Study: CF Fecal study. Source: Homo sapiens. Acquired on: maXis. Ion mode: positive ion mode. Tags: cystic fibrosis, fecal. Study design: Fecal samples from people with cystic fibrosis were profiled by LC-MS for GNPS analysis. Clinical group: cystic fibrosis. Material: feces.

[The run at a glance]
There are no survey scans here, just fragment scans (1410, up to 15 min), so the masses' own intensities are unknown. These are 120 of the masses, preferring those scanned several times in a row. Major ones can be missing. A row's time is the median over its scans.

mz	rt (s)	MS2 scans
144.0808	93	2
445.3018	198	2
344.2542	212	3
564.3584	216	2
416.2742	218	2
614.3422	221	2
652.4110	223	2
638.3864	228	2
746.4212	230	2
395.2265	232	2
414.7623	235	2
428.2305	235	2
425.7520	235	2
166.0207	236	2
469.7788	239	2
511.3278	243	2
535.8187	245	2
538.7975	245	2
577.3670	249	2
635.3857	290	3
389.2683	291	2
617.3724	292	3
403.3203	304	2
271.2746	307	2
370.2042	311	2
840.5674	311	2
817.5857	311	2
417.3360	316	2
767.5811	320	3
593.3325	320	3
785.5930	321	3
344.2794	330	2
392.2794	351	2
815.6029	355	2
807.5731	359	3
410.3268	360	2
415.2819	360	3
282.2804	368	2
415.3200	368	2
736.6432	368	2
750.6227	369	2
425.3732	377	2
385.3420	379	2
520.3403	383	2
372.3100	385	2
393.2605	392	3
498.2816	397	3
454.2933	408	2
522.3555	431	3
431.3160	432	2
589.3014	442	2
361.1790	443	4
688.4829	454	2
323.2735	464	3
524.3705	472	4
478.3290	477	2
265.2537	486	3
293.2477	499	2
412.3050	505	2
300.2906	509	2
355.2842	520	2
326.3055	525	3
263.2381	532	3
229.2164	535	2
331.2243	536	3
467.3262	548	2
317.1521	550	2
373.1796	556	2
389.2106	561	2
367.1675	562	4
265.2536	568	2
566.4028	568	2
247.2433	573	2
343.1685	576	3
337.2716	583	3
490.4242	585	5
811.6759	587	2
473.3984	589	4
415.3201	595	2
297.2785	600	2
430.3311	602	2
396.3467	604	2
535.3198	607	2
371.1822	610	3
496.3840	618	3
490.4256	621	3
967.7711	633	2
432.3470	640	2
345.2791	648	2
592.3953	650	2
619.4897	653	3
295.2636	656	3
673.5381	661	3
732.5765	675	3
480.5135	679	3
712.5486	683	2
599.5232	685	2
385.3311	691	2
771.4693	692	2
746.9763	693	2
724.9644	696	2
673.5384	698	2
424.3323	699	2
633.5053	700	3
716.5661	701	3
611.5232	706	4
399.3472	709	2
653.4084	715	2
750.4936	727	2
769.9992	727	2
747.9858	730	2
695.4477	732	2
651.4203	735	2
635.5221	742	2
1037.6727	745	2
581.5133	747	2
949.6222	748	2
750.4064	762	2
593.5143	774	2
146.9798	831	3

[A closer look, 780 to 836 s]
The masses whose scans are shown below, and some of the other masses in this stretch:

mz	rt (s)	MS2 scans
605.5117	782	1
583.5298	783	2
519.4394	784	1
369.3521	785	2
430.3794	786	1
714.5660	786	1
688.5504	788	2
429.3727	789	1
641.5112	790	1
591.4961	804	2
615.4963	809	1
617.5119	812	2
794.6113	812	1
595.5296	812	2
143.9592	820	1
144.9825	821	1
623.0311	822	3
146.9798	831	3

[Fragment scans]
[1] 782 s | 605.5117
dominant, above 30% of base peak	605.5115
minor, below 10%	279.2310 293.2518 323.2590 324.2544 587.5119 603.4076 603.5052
Ion formula C36H70NaO5+; adduct and structure open. This ion alone may not settle the call.

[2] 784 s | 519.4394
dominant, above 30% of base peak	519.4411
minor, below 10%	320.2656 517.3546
Ion formula C31H60NaO4+; adduct and structure open. This ion alone may not settle the call.

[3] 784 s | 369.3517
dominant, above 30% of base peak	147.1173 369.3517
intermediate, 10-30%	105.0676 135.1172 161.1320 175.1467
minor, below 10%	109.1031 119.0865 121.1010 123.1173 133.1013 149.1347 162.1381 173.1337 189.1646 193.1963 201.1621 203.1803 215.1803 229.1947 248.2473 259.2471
Ion formula C27H45+; adduct and structure open. Likely class: Steroids and steroid derivatives. This scan alone may not settle the call.
Peak formulas, by exact mass:
- 121.1010 C9H13+
- 123.1173 C9H15+
- 133.1013 C10H13+
- 135.1172 C10H15+
- 147.1173 C11H15+
- 161.1320 C12H17+
- 189.1646 C14H21+ (loss of C13H24)
- 203.1803 C15H23+ (loss of C12H22)
- 215.1803 C16H23+ (loss of C11H22)
- 229.1947 C17H25+ (loss of C10H20)
- 369.3517 C27H45+ precursor

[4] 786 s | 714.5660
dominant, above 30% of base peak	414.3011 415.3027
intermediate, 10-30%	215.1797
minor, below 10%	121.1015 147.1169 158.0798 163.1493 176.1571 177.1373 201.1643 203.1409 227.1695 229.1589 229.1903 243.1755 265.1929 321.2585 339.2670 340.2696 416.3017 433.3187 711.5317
Likely formula C44H75NO6 ([M+H]+, ion C44H76NO6+). Likely class: Steroids and steroid derivatives.
Peak formulas, by exact mass:
- 121.1015 C9H13+
- 147.1169 C11H15+
- 201.1643 C15H21+
- 215.1797 C16H23+
- 229.1589 C16H21O+
- 243.1755 C17H23O+
- 321.2585 C24H33+
- 339.2670 C24H35O+
- 414.3011 C26H40NO3+
- 416.3017 C22H42NO6+
Possible structures for C44H75NO6 [M+H]+ (probability):
- 14% CCCCCCCCC=CCCCCCCCC(=O)OC1CCC2(C)C(CCC3C2CC(O)C2(C)C(C(C)CCC(=O)NCC(=O)O)CCC32)C1 (in silico)
- 86% other

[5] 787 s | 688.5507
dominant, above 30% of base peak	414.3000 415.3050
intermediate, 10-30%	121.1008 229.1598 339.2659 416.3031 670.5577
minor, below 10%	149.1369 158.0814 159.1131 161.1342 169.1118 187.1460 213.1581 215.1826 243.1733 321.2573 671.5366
[M+H]+ of C42H73NO6; a weak lead is CCCCCCCCCCCCCCCC(=O)OC1CCC2(C)C(CCC3C2CC(O)C2(C)C(C(C)CCC(=O)NCC(=O)O)CCC32)C1 or something close to it. Likely class: Steroids and steroid derivatives.
Peak formulas, by exact mass:
- 121.1008 C9H13+
- 158.0814 C7H12NO3+
- 229.1598 C16H21O+
- 243.1733 C17H23O+
- 321.2573 C24H33+
- 339.2659 C24H35O+
- 414.3000 C26H40NO3+
Possible structures for C42H73NO6 [M+H]+ (probability):
- 25% CCCCCCCCCCCCCCCC(=O)OC1CCC2(C)C(CCC3C2CC(O)C2(C)C(C(C)CCC(=O)NCC(=O)O)CCC32)C1
- 7% CCCCCCCCCCCCCCCC(=O)OC1CC2C(CCC3CC(O)CCC32C)C2CCC(C(C)CCC(=O)NCC(=O)O)C12C (in silico)
- 3% CCCCCCCCCCCCCCCC(=O)OC1CC2CC(O)CCC2(C)C2CCC3(C)C(C(C)CCC(=O)NCC(=O)O)CCC3C12 (in silico)
- 65% other

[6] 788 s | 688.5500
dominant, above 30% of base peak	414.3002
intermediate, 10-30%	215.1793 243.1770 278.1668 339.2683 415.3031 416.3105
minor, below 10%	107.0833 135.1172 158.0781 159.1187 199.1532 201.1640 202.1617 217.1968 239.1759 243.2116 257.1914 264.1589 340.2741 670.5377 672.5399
[M+H]+ of C42H73NO6; a weak lead is CCCCCCCCCCCCCCCC(=O)OC1CCC2(C)C(CCC3C2CC(O)C2(C)C(C(C)CCC(=O)NCC(=O)O)CCC32)C1 or something close to it. Likely class: Steroids and steroid derivatives.
Peak formulas, by exact mass:
- 135.1172 C10H15+
- 201.1640 C15H21+
- 215.1793 C16H23+
- 243.2116 C18H27+
- 264.1589 C15H22NO3+
- 278.1668 C20H22O+•
- 339.2683 C24H35O+
- 414.3002 C26H40NO3+
- 670.5377 C42H72NO5+ (loss of H2O)
Possible structures for C42H73NO6 [M+H]+ (probability):
- 24% CCCCCCCCCCCCCCCC(=O)OC1CCC2(C)C(CCC3C2CC(O)C2(C)C(C(C)CCC(=O)NCC(=O)O)CCC32)C1
- 7% CCCCCCCCCCCCCCCC(=O)OC1CC2C(CCC3CC(O)CCC32C)C2CCC(C(C)CCC(=O)NCC(=O)O)C12C (in silico)
- 3% CCCCCCCCCCCCCCCC(=O)OC1CC2CC(O)CCC2(C)C2CCC3(C)C(C(C)CCC(=O)NCC(=O)O)CCC3C12 (in silico)
- 66% other

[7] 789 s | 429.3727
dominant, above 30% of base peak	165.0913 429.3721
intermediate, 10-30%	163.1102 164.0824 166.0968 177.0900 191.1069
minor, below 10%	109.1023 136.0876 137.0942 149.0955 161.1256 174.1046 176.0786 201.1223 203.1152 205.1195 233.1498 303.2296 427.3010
Ion formula C29H49O2+; adduct and structure open. This scan alone may not settle the call.
Peak formulas, by exact mass:
- 149.0955 C10H13O+
- 164.0824 C10H12O2+•
- 165.0913 C10H13O2+
- 177.0900 C11H13O2+
- 191.1069 C12H15O2+
- 429.3721 C29H49O2+ precursor

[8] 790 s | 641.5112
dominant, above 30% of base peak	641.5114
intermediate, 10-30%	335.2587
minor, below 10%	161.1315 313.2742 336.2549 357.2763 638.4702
Best ion formula, uncertain: C39H70NaO5+.
Peak formulas, by exact mass:
- 161.1315 C12H17+
- 313.2742 C19H37O3+
- 335.2587 C21H35O3+
- 357.2763 C22H38NaO2+
- 641.5114 C39H70NaO5+ precursor

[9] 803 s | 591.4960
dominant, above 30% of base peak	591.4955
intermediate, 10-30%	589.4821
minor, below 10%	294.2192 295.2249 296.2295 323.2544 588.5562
Ion formula C35H68NaO5+; adduct and structure open.

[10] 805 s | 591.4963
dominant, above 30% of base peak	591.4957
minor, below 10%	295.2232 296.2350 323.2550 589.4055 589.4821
Best ion formula, uncertain: C35H68NaO5+.
Peak formulas, by exact mass:
- 295.2232 C16H32NaO3+
- 323.2550 C18H36NaO3+
- 591.4957 C35H68NaO5+ precursor

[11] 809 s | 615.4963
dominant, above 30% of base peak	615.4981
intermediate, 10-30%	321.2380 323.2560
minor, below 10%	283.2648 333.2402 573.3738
Best ion formula, uncertain: C37H68NaO5+.
Peak formulas, by exact mass:
- 321.2380 C18H34NaO3+
- 615.4981 C37H68NaO5+ precursor

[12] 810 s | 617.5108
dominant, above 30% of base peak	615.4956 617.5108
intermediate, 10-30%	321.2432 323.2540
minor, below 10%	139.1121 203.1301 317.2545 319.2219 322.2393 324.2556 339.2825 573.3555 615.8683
Likely formula C37H70O5 ([M+Na]+, ion C37H70NaO5+).

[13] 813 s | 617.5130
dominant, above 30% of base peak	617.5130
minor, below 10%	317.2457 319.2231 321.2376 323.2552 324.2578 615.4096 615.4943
Likely formula C37H70O5 ([M+Na]+, ion C37H70NaO5+).
Peak formulas, by exact mass:
- 319.2231 C18H32NaO3+
- 323.2552 C18H36NaO3+
- 617.5130 C37H70NaO5+ precursor

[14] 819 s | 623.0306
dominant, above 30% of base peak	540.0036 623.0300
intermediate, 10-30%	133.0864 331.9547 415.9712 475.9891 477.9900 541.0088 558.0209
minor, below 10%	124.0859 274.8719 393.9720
Fragments with one fitting formula: 133.0864 C6H13O3+, 124.0859 C6H10N3+. Commonly read as 133.0864 (polyethylene glycol unit), though other structures fit.

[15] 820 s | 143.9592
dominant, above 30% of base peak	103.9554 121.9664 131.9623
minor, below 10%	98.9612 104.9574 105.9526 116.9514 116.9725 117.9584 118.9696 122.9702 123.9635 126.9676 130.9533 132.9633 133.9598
Likely inorganic or metal-containing ion.

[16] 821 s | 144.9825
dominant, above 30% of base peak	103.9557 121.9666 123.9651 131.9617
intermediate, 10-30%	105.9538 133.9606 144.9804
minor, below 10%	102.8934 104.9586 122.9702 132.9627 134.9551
Likely inorganic or metal-containing ion.

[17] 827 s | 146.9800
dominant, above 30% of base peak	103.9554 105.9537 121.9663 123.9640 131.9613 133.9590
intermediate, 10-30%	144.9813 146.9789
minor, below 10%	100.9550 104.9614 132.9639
Likely inorganic or metal-containing ion.

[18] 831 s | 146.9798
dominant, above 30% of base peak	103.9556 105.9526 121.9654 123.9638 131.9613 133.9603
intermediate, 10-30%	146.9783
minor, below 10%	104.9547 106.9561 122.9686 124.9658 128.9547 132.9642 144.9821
Likely inorganic or metal-containing ion.

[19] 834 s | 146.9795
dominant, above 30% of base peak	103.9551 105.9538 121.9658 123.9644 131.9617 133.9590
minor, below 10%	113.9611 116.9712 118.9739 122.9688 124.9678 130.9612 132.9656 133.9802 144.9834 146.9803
Likely inorganic or metal-containing ion.

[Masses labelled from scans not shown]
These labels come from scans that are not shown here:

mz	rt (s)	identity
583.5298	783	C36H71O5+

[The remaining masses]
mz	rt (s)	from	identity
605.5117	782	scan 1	probably C36H70NaO5+
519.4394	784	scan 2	probably C31H60NaO4+
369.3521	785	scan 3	probably C27H45+
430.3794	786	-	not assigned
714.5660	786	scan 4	probably C44H75NO6 [M+H]+
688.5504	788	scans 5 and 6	tentatively CCCCCCCCCCCCCCCC(=O)OC1CCC2(C)C(CCC3C2CC(O)C2(C)C(C(C)CCC(=O)NCC(=O)O)CCC32)C1 or an isomer, C42H73NO6 [M+H]+
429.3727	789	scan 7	probably C29H49O2+
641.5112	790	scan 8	tentatively C39H70NaO5+
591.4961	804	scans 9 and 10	probably C35H68NaO5+
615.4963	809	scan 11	tentatively C37H68NaO5+
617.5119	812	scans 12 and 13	probably C37H70O5 [M+Na]+
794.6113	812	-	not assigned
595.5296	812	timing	probably [M+H]+ of the molecule that gives 617.5119 (C37H70O5)
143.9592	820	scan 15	probably an inorganic or metal-containing ion
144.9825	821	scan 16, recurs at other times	probably an inorganic or metal-containing ion (perhaps background, or a peak's tail)
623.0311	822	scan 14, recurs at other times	not assigned (perhaps background, or a peak's tail)
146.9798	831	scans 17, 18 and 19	probably an inorganic or metal-containing ion

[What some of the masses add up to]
- At 812 s, 2 masses probably come from one molecule, C37H70O5: 617.5119 [M+Na]+ and 595.5296 [M+H]+.